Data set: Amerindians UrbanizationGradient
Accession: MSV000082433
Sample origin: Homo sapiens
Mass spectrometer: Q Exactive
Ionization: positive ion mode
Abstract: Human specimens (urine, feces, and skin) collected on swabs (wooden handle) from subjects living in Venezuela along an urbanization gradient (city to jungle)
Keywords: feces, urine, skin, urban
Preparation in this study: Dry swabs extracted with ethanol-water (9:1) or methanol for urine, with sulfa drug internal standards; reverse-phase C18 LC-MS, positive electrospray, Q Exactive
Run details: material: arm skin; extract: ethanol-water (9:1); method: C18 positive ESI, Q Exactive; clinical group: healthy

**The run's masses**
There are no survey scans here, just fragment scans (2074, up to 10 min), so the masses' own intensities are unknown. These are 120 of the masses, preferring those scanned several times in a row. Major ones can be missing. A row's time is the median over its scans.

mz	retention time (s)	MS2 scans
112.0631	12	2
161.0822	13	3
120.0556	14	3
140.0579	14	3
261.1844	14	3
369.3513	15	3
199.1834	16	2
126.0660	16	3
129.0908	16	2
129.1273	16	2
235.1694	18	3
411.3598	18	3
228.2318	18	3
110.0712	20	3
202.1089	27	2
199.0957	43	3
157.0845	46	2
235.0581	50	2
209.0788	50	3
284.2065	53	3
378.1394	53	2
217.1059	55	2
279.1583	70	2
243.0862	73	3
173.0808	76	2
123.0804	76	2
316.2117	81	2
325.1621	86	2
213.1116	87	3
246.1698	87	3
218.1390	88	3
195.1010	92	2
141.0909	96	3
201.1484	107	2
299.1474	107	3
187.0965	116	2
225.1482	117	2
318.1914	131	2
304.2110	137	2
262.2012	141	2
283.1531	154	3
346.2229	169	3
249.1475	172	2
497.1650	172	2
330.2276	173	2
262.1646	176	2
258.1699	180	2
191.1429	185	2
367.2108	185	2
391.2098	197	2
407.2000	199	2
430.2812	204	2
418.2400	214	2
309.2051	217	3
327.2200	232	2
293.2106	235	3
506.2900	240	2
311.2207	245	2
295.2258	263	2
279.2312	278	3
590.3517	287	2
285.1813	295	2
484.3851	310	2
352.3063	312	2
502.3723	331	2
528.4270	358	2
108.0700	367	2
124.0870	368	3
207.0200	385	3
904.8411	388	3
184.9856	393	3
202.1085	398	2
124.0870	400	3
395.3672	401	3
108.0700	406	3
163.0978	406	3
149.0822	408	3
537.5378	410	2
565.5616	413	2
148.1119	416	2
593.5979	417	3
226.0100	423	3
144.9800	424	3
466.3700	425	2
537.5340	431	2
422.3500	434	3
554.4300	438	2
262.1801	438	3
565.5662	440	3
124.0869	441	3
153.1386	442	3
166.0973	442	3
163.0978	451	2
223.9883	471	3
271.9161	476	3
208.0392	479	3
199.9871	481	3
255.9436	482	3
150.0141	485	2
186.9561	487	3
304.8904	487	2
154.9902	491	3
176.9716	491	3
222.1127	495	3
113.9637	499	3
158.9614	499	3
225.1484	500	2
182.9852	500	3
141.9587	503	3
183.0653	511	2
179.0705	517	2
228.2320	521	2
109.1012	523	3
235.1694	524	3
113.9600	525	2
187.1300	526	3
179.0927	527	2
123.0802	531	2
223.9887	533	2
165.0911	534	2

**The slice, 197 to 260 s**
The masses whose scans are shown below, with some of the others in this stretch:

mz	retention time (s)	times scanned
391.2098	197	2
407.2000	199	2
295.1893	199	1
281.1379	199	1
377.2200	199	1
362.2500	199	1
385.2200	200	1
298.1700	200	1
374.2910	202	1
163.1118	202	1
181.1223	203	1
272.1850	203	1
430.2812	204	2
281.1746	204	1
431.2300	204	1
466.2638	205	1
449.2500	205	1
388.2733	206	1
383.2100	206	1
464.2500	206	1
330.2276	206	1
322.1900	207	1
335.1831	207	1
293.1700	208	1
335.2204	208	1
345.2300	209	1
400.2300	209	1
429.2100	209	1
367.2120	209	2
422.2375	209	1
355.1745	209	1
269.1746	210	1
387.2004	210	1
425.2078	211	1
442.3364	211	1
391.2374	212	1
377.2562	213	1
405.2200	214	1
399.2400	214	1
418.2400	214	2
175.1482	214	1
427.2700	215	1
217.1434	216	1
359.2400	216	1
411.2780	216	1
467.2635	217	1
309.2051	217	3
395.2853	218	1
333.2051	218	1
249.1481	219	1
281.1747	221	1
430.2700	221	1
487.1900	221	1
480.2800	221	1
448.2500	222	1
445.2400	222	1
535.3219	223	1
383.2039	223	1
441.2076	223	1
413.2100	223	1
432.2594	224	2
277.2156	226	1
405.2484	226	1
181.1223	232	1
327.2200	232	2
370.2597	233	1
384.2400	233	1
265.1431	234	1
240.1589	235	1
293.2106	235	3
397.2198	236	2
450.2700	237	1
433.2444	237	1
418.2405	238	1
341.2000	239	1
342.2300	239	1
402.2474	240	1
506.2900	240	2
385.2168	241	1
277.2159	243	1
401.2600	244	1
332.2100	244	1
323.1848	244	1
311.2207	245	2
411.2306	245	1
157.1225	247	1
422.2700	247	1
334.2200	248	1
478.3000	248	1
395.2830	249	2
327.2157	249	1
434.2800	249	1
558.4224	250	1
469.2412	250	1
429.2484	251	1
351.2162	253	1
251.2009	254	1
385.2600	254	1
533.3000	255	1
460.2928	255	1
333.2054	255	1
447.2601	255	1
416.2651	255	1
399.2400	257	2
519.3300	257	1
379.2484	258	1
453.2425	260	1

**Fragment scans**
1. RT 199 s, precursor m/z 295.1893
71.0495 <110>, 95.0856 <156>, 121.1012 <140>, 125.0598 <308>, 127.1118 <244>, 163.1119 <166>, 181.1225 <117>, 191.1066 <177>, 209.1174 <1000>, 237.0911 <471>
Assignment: Ion C17H27O4+, likely [M+H]+ of C17H26O4; structure open.
Annotated peaks: 71.0495: C4H7O+; 95.0856: C7H11+; 125.0598: C7H9O2+ (loss of C10H18O2); 127.1118: C8H15O+ (loss of C9H12O3); 163.1119: C11H15O+ (loss of C6H12O3); 181.1225: C11H17O2+ (loss of C6H10O2); 191.1066: C12H15O2+ (loss of C5H12O2); 209.1174: C12H17O3+ (loss of C5H10O)

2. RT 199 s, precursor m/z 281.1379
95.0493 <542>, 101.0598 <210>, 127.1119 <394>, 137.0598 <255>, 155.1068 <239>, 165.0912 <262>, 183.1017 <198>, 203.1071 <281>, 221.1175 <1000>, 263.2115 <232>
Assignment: Ion C15H21O5+, likely [M+H]+ of C15H20O5; structure open.
Annotated peaks: 95.0493: C6H7O+ (loss of C9H14O4); 101.0598: C5H9O2+ (loss of C10H12O3); 127.1119: C8H15O+ (loss of C7H6O4); 137.0598: C8H9O2+ (loss of C7H12O3); 155.1068: C9H15O2+ (loss of C6H6O3); 165.0912: C10H13O2+ (loss of C5H8O3); 183.1017: C10H15O3+ (loss of C5H6O2); 203.1071: C13H15O2+ (loss of C2H6O3); 221.1175: C13H17O3+ (loss of C2H4O2)
Structure candidates for C15H20O5 [M+H]+, most likely first: Phaseic acid, CC(C=CC1(O)C2(C)COC1(C)CC(=O)C2)=CC(=O)O (31%); not listed (69%)

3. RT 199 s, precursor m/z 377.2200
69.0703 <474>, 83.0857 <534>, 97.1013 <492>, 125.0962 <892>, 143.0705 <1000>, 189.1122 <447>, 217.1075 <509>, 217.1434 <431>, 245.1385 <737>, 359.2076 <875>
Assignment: By mass alone: 143.0705 C7H11O3+, 97.1013 C7H13+, 83.0857 C6H11+, 69.0703 C5H9+. Formula candidates: C19H29N4O4+, score 0.11. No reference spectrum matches.

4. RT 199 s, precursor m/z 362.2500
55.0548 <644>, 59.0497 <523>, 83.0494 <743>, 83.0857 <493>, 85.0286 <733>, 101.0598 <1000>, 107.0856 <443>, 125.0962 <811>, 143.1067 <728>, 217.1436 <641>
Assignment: By mass alone: 107.0856 C8H11+, 101.0598 C5H9O2+, 85.0286 C4H5O2+, 83.0857 C6H11+, 83.0494 C5H7O+, 59.0497 C3H7O+, 55.0548 C4H7+. No confident formula. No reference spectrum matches.

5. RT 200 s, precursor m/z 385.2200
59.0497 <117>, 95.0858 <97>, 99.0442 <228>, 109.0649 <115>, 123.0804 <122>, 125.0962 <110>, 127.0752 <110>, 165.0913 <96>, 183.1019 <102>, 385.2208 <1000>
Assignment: Tentative composition C20H33O7+. Another ion of the same compound would help confirm this.
Annotated peaks: 59.0497: C3H7O+; 95.0858: C7H11+; 99.0442: C5H7O2+; 109.0649: C7H9O+; 127.0752: C7H11O2+; 165.0913: C10H13O2+; 183.1019: C10H15O3+; 385.2208: precursor

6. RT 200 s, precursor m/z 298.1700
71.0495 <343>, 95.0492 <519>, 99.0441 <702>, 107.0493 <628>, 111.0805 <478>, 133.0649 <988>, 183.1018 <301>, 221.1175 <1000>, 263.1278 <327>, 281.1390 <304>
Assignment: By mass alone: 107.0493 C7H7O+, 71.0495 C4H7O+. No confident formula. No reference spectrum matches.

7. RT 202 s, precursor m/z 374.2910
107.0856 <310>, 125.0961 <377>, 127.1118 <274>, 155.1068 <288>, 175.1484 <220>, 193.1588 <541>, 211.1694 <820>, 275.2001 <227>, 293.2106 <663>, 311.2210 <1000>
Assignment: Tentative composition C20H40NO5+. The call may need more than this one scan.
Annotated peaks: 107.0856: C8H11+; 127.1118: C8H15O+; 155.1068: C9H15O2+; 175.1484: C13H19+; 193.1588: C13H21O+; 211.1694: C13H23O2+ (loss of C7H17NO3); 275.2001: C18H27O2+; 293.2106: C18H29O3+; 311.2210: C18H31O4+

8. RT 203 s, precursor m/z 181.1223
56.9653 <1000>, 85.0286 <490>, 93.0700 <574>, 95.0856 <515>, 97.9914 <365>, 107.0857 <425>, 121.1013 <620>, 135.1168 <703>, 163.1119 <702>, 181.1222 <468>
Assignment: Composition C11H17O2+; not identified further.
Annotated peaks: 85.0286: C4H5O2+ (loss of C7H12); 93.0700: C7H9+ (loss of C4H8O2); 95.0856: C7H11+ (loss of C4H6O2); 107.0857: C8H11+ (loss of C3H6O2); 135.1168: C10H15+ (loss of CH2O2); 163.1119: C11H15O+ (loss of H2O); 181.1222: precursor

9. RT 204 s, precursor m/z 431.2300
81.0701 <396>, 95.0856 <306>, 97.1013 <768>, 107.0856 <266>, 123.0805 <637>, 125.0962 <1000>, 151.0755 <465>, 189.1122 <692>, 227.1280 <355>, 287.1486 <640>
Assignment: Tentative composition C21H35O9+.
Annotated peaks: 81.0701: C6H9+; 95.0856: C7H11+; 97.1013: C7H13+; 107.0856: C8H11+; 151.0755: C9H11O2+; 189.1122: C9H17O4+; 227.1280: C12H19O4+; 287.1486: C14H23O6+ (loss of C7H12O3)

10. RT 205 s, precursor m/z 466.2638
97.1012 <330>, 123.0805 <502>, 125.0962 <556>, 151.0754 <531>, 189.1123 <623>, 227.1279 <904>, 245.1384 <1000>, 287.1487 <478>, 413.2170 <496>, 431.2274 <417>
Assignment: Tentative composition C21H40NO10+.
Annotated peaks: 97.1012: C7H13+; 151.0754: C9H11O2+; 189.1123: C9H17O4+; 227.1279: C12H19O4+; 245.1384: C12H21O5+; 287.1487: C14H23O6+ (loss of C7H17NO4); 413.2170: C21H33O8+ (loss of 2 H2O + NH3); 431.2274: C21H35O9+ (loss of H2O + NH3)

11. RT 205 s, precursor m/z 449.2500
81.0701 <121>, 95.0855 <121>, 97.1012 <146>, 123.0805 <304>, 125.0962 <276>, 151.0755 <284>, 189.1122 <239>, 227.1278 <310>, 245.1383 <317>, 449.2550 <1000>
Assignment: By mass alone: 97.1012 C7H13+, 95.0855 C7H11+, 81.0701 C6H9+. Formula candidates: C20H37N2O9+, score 0.21. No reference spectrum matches.

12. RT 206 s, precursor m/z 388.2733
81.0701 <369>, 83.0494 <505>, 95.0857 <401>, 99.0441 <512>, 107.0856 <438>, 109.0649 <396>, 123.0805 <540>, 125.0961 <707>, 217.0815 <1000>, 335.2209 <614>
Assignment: By mass alone: 109.0649 C7H9O+, 107.0856 C8H11+, 95.0857 C7H11+, 83.0494 C5H7O+, 81.0701 C6H9+. No confident formula. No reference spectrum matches.

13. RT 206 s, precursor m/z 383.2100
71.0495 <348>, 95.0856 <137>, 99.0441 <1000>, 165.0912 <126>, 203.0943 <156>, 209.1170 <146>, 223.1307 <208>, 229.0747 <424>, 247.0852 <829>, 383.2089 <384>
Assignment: Tentative composition C16H32NO9+. What was isolated is the M+1 isotope of that ion.

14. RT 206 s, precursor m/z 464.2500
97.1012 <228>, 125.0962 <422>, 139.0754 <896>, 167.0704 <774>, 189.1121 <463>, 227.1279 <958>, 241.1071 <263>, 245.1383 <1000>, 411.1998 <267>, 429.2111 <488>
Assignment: Tentative composition C21H38NO10+.
Annotated peaks: 97.1012: C7H13+; 139.0754: C8H11O2+; 167.0704: C9H11O3+; 189.1121: C9H17O4+; 227.1279: C12H19O4+; 241.1071: C12H17O5+; 245.1383: C12H21O5+; 411.1998: C21H31O8+ (loss of 2 H2O + NH3); 429.2111: C21H33O9+ (loss of H2O + NH3)

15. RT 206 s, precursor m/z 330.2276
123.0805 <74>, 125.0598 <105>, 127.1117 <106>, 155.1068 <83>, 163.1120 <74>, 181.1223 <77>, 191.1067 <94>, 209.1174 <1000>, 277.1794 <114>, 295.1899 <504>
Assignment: Ion C17H32NO5+, likely [M+NH4]+ of C17H28O5; structure open. Some main peaks are unassigned, so the spectrum may be mixed.

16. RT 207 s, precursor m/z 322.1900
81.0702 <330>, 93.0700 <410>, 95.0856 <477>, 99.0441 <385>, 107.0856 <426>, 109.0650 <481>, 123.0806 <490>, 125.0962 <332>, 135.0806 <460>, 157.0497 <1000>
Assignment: By mass alone: 109.0650 C7H9O+, 107.0856 C8H11+, 95.0856 C7H11+, 93.0700 C7H9+, 81.0702 C6H9+. No confident formula. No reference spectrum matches.

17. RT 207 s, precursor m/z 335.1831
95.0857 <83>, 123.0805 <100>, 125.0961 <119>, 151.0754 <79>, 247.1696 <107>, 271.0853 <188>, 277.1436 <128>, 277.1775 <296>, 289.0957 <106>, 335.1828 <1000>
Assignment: Appears at about the same time as scan 15, and together they fit one molecule, C17H28O5, as [M+NH4]+ there and [M+Na]+ here. So this ion is probably C17H28NaO5+.
Annotated peaks: 95.0857: C7H11+; 151.0754: C9H11O2+ (loss of C8H17NaO3); 247.1696: C16H23O2+; 277.1775: C15H26NaO3+ (loss of C2H2O2); 335.1828: precursor

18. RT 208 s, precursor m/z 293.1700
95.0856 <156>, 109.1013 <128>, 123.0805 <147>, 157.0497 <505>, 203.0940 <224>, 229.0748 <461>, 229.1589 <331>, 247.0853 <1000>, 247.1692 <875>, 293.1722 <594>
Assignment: By mass alone: 109.1013 C8H13+, 95.0856 C7H11+. No confident formula. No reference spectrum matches.

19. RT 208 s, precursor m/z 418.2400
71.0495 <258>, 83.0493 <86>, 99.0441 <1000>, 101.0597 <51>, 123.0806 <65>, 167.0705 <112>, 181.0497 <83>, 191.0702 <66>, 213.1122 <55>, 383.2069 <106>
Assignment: By mass alone: 83.0493 C5H7O+, 71.0495 C4H7O+. Formula candidates: C18H37NNaO8+, score 0.08. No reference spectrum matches.

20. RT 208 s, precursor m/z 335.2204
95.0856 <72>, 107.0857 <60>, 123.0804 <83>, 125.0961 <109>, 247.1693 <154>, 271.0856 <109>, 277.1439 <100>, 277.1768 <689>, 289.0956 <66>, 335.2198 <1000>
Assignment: Composition C20H31O4+; not identified further. This scan alone may not settle the call.

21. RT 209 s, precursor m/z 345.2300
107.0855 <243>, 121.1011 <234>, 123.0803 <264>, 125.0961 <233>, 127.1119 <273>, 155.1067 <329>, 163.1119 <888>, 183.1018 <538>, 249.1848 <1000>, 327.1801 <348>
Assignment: By mass alone: 127.1119 C8H15O+, 107.0855 C8H11+. No confident formula. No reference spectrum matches.

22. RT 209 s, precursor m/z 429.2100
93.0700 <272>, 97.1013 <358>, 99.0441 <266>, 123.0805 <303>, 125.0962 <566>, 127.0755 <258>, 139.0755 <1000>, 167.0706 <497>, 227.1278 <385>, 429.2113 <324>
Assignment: Ion C21H33O9+, likely [M+H]+ of C21H32O9; structure open. This scan alone may not settle the call.
Annotated peaks: 93.0700: C7H9+; 97.1013: C7H13+; 99.0441: C5H7O2+; 127.0755: C7H11O2+; 139.0755: C8H11O2+; 167.0706: C9H11O3+; 227.1278: C12H19O4+; 429.2113: precursor

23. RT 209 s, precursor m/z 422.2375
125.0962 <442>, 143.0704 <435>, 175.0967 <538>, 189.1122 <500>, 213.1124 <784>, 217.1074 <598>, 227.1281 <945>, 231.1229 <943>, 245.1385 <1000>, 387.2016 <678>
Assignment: Tentative composition C19H36NO9+.
Annotated peaks: 143.0704: C7H11O3+; 175.0967: C8H15O4+; 189.1122: C9H17O4+; 213.1124: C11H17O4+; 217.1074: C10H17O5+; 227.1281: C12H19O4+ (loss of C7H17NO5); 231.1229: C11H19O5+ (loss of C8H17NO4); 245.1385: C12H21O5+ (loss of C7H15NO4); 387.2016: C19H31O8+ (loss of H2O + NH3)

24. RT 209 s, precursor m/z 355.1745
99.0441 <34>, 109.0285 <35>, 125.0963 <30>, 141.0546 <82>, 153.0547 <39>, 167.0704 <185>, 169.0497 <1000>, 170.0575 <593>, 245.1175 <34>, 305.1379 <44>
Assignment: Tentative composition C18H27O7+. The call may need more than this one scan.
Annotated peaks: 141.0546: C7H9O3+; 167.0704: C9H11O3+ (loss of C9H16O4); 169.0497: C8H9O4+ (loss of C10H18O3); 170.0575: C8H10O4+•; 305.1379: C17H21O5+

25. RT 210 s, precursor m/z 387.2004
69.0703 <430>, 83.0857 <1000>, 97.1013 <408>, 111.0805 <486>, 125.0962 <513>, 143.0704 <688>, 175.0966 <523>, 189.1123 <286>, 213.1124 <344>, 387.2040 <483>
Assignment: Ion C19H31O8+, likely [M+H]+ of C19H30O8; structure open.
Annotated peaks: 69.0703: C5H9+; 83.0857: C6H11+; 97.1013: C7H13+; 111.0805: C7H11O+; 143.0704: C7H11O3+; 175.0966: C8H15O4+; 189.1123: C9H17O4+ (loss of C10H14O4); 213.1124: C11H17O4+ (loss of C8H14O4); 387.2040: precursor

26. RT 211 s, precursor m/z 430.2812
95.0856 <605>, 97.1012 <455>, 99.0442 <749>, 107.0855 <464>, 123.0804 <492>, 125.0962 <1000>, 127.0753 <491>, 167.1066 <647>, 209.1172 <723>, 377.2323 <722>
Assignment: Ion C22H40NO7+, likely [M+NH4]+ of C22H36O7; structure open.
Annotated peaks: 95.0856: C7H11+; 97.1012: C7H13+; 99.0442: C5H7O2+; 107.0855: C8H11+; 127.0753: C7H11O2+; 167.1066: C10H15O2+; 209.1172: C12H17O3+; 377.2323: C22H33O5+ (loss of 2 H2O + NH3)

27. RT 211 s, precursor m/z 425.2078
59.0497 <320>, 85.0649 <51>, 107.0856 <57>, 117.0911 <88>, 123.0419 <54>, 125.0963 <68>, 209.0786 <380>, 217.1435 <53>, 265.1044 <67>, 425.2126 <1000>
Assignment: By mass alone: 107.0856 C8H11+, 85.0649 C5H9O+, 59.0497 C3H7O+. No confident formula. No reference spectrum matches.

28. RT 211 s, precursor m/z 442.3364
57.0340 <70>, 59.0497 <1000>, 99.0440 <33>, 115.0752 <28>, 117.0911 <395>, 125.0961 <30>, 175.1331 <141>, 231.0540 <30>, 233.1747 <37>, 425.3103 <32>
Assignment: Likely PPG (7), CC(O)COC(C)COC(C)COC(C)COC(C)COC(C)COC(C)CO (C21H44O8, [M+NH4]+). Class: Organooxygen compounds.
Annotated peaks: 57.0340: C3H5O+; 59.0497: C3H7O+; 117.0911: C6H13O2+; 175.1331: C9H19O3+
Structure candidates for C21H44O8 [M+NH4]+, most likely first: PPG (7), CC(O)COC(C)COC(C)COC(C)COC(C)COC(C)COC(C)CO (84%); CC(O)COCC(C)OCC(C)OCC(C)OCC(C)OCC(C)OCC(C)O (3%); not listed (13%)

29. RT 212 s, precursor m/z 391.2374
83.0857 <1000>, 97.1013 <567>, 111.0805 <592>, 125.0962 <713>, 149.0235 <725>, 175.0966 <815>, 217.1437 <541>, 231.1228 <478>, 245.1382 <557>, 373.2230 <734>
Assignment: By mass alone: 97.1013 C7H13+, 83.0857 C6H11+. No confident formula. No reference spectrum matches.

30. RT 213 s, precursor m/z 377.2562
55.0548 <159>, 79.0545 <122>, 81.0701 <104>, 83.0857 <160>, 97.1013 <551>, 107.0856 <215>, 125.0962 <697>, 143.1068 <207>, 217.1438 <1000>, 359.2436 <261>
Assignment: By mass alone: 143.1068 C8H15O2+, 107.0856 C8H11+, 97.1013 C7H13+, 83.0857 C6H11+, 81.0701 C6H9+, 79.0545 C6H7+, 55.0548 C4H7+. Formula candidates: C23H34N2NaO+, score 0.08. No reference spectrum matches.

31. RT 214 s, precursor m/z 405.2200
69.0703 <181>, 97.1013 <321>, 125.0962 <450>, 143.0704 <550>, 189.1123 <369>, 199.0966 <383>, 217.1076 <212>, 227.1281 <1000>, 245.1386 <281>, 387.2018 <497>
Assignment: By mass alone: 143.0704 C7H11O3+, 97.1013 C7H13+, 69.0703 C5H9+. No confident formula. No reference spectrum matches.

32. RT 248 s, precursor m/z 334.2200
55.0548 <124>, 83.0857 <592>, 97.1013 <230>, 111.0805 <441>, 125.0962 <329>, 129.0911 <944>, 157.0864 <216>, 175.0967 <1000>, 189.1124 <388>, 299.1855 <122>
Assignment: Ion C16H32NO6+, likely [M+NH4]+ of C16H28O6; structure open.
Annotated peaks: 55.0548: C4H7+; 83.0857: C6H11+; 97.1013: C7H13+; 111.0805: C7H11O+; 129.0911: C7H13O2+; 157.0864: C8H13O3+ (loss of C8H19NO3); 175.0967: C8H15O4+ (loss of C8H17NO2); 189.1124: C9H17O4+ (loss of C7H15NO2); 299.1855: C16H27O5+ (loss of H2O + NH3)

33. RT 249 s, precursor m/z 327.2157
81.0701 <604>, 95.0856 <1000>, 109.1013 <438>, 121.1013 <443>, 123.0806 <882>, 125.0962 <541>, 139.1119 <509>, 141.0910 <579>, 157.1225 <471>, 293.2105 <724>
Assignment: Tentative composition C18H31O5+.
Annotated peaks: 81.0701: C6H9+; 95.0856: C7H11+; 109.1013: C8H13+; 139.1119: C9H15O+ (loss of C9H16O4); 141.0910: C8H13O2+ (loss of C10H18O3); 157.1225: C9H17O2+ (loss of C9H14O3)

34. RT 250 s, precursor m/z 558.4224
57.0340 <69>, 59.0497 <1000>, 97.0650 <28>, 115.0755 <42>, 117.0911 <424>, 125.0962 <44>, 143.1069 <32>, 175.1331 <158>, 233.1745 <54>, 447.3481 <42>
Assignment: Best structure, with high confidence: PPG (9), CC(O)COC(C)COC(C)COC(C)COC(C)COC(C)COC(C)COC(C)COC(C)CO (C27H56O10, [M+NH4]+). Class: Organooxygen compounds.
Annotated peaks: 57.0340: C3H5O+; 59.0497: C3H7O+; 115.0755: C6H11O2+; 117.0911: C6H13O2+; 175.1331: C9H19O3+; 233.1745: C12H25O4+
Structure candidates for C27H56O10 [M+NH4]+, most likely first: PPG (9), CC(O)COC(C)COC(C)COC(C)COC(C)COC(C)COC(C)COC(C)COC(C)CO (91%); not listed (9%)

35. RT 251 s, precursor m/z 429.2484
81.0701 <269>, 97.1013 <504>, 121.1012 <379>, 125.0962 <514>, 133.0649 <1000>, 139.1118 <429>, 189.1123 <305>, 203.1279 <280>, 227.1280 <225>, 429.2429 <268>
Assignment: Composition C22H37O8+; not identified further.
Annotated peaks: 81.0701: C6H9+; 97.1013: C7H13+; 133.0649: C9H9O+; 139.1118: C9H15O+; 189.1123: C9H17O4+; 203.1279: C10H19O4+; 227.1280: C12H19O4+

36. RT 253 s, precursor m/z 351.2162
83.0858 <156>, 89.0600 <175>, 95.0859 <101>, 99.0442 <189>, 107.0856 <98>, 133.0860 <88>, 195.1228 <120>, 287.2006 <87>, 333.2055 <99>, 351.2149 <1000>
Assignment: Composition C20H31O5+; not identified further.
Annotated peaks: 83.0858: C6H11+; 95.0859: C7H11+; 99.0442: C5H7O2+; 107.0856: C8H11+; 195.1228: C8H19O5+ (loss of C12H12); 287.2006: C19H27O2+ (loss of CH2O2 + H2O); 333.2055: C20H29O4+ (loss of H2O); 351.2149: precursor

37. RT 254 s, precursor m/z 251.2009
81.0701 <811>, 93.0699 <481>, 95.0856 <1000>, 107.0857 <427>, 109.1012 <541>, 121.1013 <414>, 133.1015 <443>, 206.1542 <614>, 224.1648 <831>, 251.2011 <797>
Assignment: Composition C16H27O2+; not identified further.
Annotated peaks: 81.0701: C6H9+ (loss of C10H18O2); 93.0699: C7H9+ (loss of C9H18O2); 95.0856: C7H11+ (loss of C9H16O2); 107.0857: C8H11+ (loss of C8H16O2); 109.1012: C8H13+ (loss of C8H14O2); 251.2011: precursor

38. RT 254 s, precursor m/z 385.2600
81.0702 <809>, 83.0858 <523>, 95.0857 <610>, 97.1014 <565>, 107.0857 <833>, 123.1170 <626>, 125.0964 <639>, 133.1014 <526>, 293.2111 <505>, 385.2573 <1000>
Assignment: Tentative composition C21H37O6+.
Annotated peaks: 81.0702: C6H9+; 83.0858: C6H11+; 95.0857: C7H11+; 97.1014: C7H13+; 107.0857: C8H11+; 123.1170: C9H15+; 293.2111: C18H29O3+ (loss of C3H8O3); 385.2573: precursor

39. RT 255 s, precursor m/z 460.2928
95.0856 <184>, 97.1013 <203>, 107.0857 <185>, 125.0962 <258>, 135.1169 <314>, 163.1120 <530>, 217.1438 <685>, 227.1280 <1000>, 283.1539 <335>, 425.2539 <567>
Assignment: Ion C23H42NO8+, likely [M+NH4]+ of C23H38O8; structure open.
Annotated peaks: 95.0856: C7H11+; 97.1013: C7H13+; 107.0857: C8H11+; 135.1169: C10H15+; 163.1120: C11H15O+; 217.1438: C11H21O4+; 227.1280: C12H19O4+; 283.1539: C15H23O5+ (loss of C8H19NO3); 425.2539: C23H37O7+ (loss of H2O + NH3)

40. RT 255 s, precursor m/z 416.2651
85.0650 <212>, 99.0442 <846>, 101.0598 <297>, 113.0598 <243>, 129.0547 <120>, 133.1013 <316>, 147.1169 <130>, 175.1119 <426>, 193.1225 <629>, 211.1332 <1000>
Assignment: Ion C21H38NO7+, likely [M+NH4]+ of C21H34O7; structure open.
Annotated peaks: 85.0650: C5H9O+; 99.0442: C5H7O2+; 101.0598: C5H9O2+; 113.0598: C6H9O2+; 129.0547: C6H9O3+; 147.1169: C11H15+; 175.1119: C12H15O+; 193.1225: C12H17O2+; 211.1332: C12H19O3+

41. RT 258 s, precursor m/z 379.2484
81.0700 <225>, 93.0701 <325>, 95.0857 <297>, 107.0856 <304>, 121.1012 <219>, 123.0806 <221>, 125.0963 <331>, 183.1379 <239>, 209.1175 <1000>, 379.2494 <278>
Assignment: Composition C22H35O5+; not identified further.
Annotated peaks: 81.0700: C6H9+; 93.0701: C7H9+; 95.0857: C7H11+; 107.0856: C8H11+; 183.1379: C11H19O2+ (loss of C11H16O3); 209.1175: C12H17O3+ (loss of C10H18O2); 379.2494: precursor

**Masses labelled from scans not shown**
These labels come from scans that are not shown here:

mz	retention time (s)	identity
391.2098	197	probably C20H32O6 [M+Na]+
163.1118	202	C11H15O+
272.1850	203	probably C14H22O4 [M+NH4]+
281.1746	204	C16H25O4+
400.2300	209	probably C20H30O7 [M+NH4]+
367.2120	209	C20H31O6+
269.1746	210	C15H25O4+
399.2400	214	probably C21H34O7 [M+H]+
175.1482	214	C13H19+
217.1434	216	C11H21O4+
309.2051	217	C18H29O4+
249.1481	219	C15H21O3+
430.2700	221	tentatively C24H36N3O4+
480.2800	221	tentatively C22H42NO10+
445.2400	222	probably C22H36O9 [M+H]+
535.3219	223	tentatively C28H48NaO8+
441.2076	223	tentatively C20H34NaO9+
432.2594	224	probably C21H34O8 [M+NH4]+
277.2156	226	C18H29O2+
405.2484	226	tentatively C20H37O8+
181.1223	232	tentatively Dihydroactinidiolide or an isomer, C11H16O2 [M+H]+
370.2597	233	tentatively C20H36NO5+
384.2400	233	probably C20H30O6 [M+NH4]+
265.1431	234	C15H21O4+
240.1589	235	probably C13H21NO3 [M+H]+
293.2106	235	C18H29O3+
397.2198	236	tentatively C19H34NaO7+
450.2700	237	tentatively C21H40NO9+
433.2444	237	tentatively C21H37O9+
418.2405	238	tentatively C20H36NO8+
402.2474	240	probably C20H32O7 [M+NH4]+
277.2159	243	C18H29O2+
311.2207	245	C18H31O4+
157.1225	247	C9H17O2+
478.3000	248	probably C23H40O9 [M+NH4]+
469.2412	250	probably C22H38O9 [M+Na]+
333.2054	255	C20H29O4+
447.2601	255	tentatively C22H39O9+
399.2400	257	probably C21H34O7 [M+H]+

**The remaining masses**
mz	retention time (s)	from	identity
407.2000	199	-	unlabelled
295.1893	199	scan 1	probably C17H26O4 [M+H]+
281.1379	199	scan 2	probably C15H20O5 [M+H]+
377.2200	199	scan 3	unlabelled
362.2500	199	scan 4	unlabelled
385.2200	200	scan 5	tentatively C20H33O7+
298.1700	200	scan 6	unlabelled
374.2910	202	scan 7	tentatively C20H40NO5+
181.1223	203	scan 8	C11H17O2+
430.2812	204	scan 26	probably C22H36O7 [M+NH4]+
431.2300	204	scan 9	tentatively C21H35O9+
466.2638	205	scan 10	tentatively C21H40NO10+
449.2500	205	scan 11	unlabelled
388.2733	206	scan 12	unlabelled
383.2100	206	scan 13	perhaps an isotope peak of C16H32NO9+
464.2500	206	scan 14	tentatively C21H38NO10+
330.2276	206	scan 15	probably C17H28O5 [M+NH4]+ (the spectrum may be mixed)
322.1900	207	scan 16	unlabelled
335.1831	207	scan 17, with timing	probably [M+Na]+ of the molecule that gives 330.2276 (C17H28O5)
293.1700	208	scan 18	unlabelled
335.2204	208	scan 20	probably C20H31O4+
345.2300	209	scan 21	unlabelled
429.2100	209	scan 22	probably C21H32O9 [M+H]+
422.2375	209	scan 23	tentatively C19H36NO9+
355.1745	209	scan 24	tentatively C18H27O7+
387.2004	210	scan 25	probably C19H30O8 [M+H]+
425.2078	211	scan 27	unlabelled
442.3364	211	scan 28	likely PPG (7), C21H44O8 [M+NH4]+, usually a lab contaminant
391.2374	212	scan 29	unlabelled
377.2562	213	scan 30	unlabelled
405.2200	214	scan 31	unlabelled
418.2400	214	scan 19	unlabelled
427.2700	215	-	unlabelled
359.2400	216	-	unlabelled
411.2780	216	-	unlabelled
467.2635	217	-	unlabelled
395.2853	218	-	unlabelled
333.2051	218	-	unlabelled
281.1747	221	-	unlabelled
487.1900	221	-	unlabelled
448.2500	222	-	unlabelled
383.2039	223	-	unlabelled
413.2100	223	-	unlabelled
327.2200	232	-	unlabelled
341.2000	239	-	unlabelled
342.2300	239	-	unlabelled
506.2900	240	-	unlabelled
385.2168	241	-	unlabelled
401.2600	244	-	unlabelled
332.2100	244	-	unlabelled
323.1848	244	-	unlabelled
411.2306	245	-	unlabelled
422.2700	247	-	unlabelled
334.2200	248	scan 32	probably C16H28O6 [M+NH4]+
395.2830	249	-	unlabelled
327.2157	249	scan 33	tentatively C18H31O5+
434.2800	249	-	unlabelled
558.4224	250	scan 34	PPG (9), C27H56O10 [M+NH4]+, usually a lab contaminant
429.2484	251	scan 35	C22H37O8+
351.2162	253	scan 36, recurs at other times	C20H31O5+ (perhaps background, or a peak's tail)
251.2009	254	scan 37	C16H27O2+
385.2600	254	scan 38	tentatively C21H37O6+
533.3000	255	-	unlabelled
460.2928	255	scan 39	probably C23H38O8 [M+NH4]+
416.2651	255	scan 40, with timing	probably [M+NH4]+ of the molecule that gives 399.2400 (C21H34O7)
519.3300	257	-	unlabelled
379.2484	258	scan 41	C22H35O5+
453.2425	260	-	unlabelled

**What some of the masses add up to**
- At 206 s, 2 masses probably come from one molecule, C17H28O5: 330.2276 [M+NH4]+ and 335.1831 [M+Na]+.
- At 257 s, 2 masses probably come from one molecule, C21H34O7: 399.2400 [M+H]+ and 416.2651 [M+NH4]+.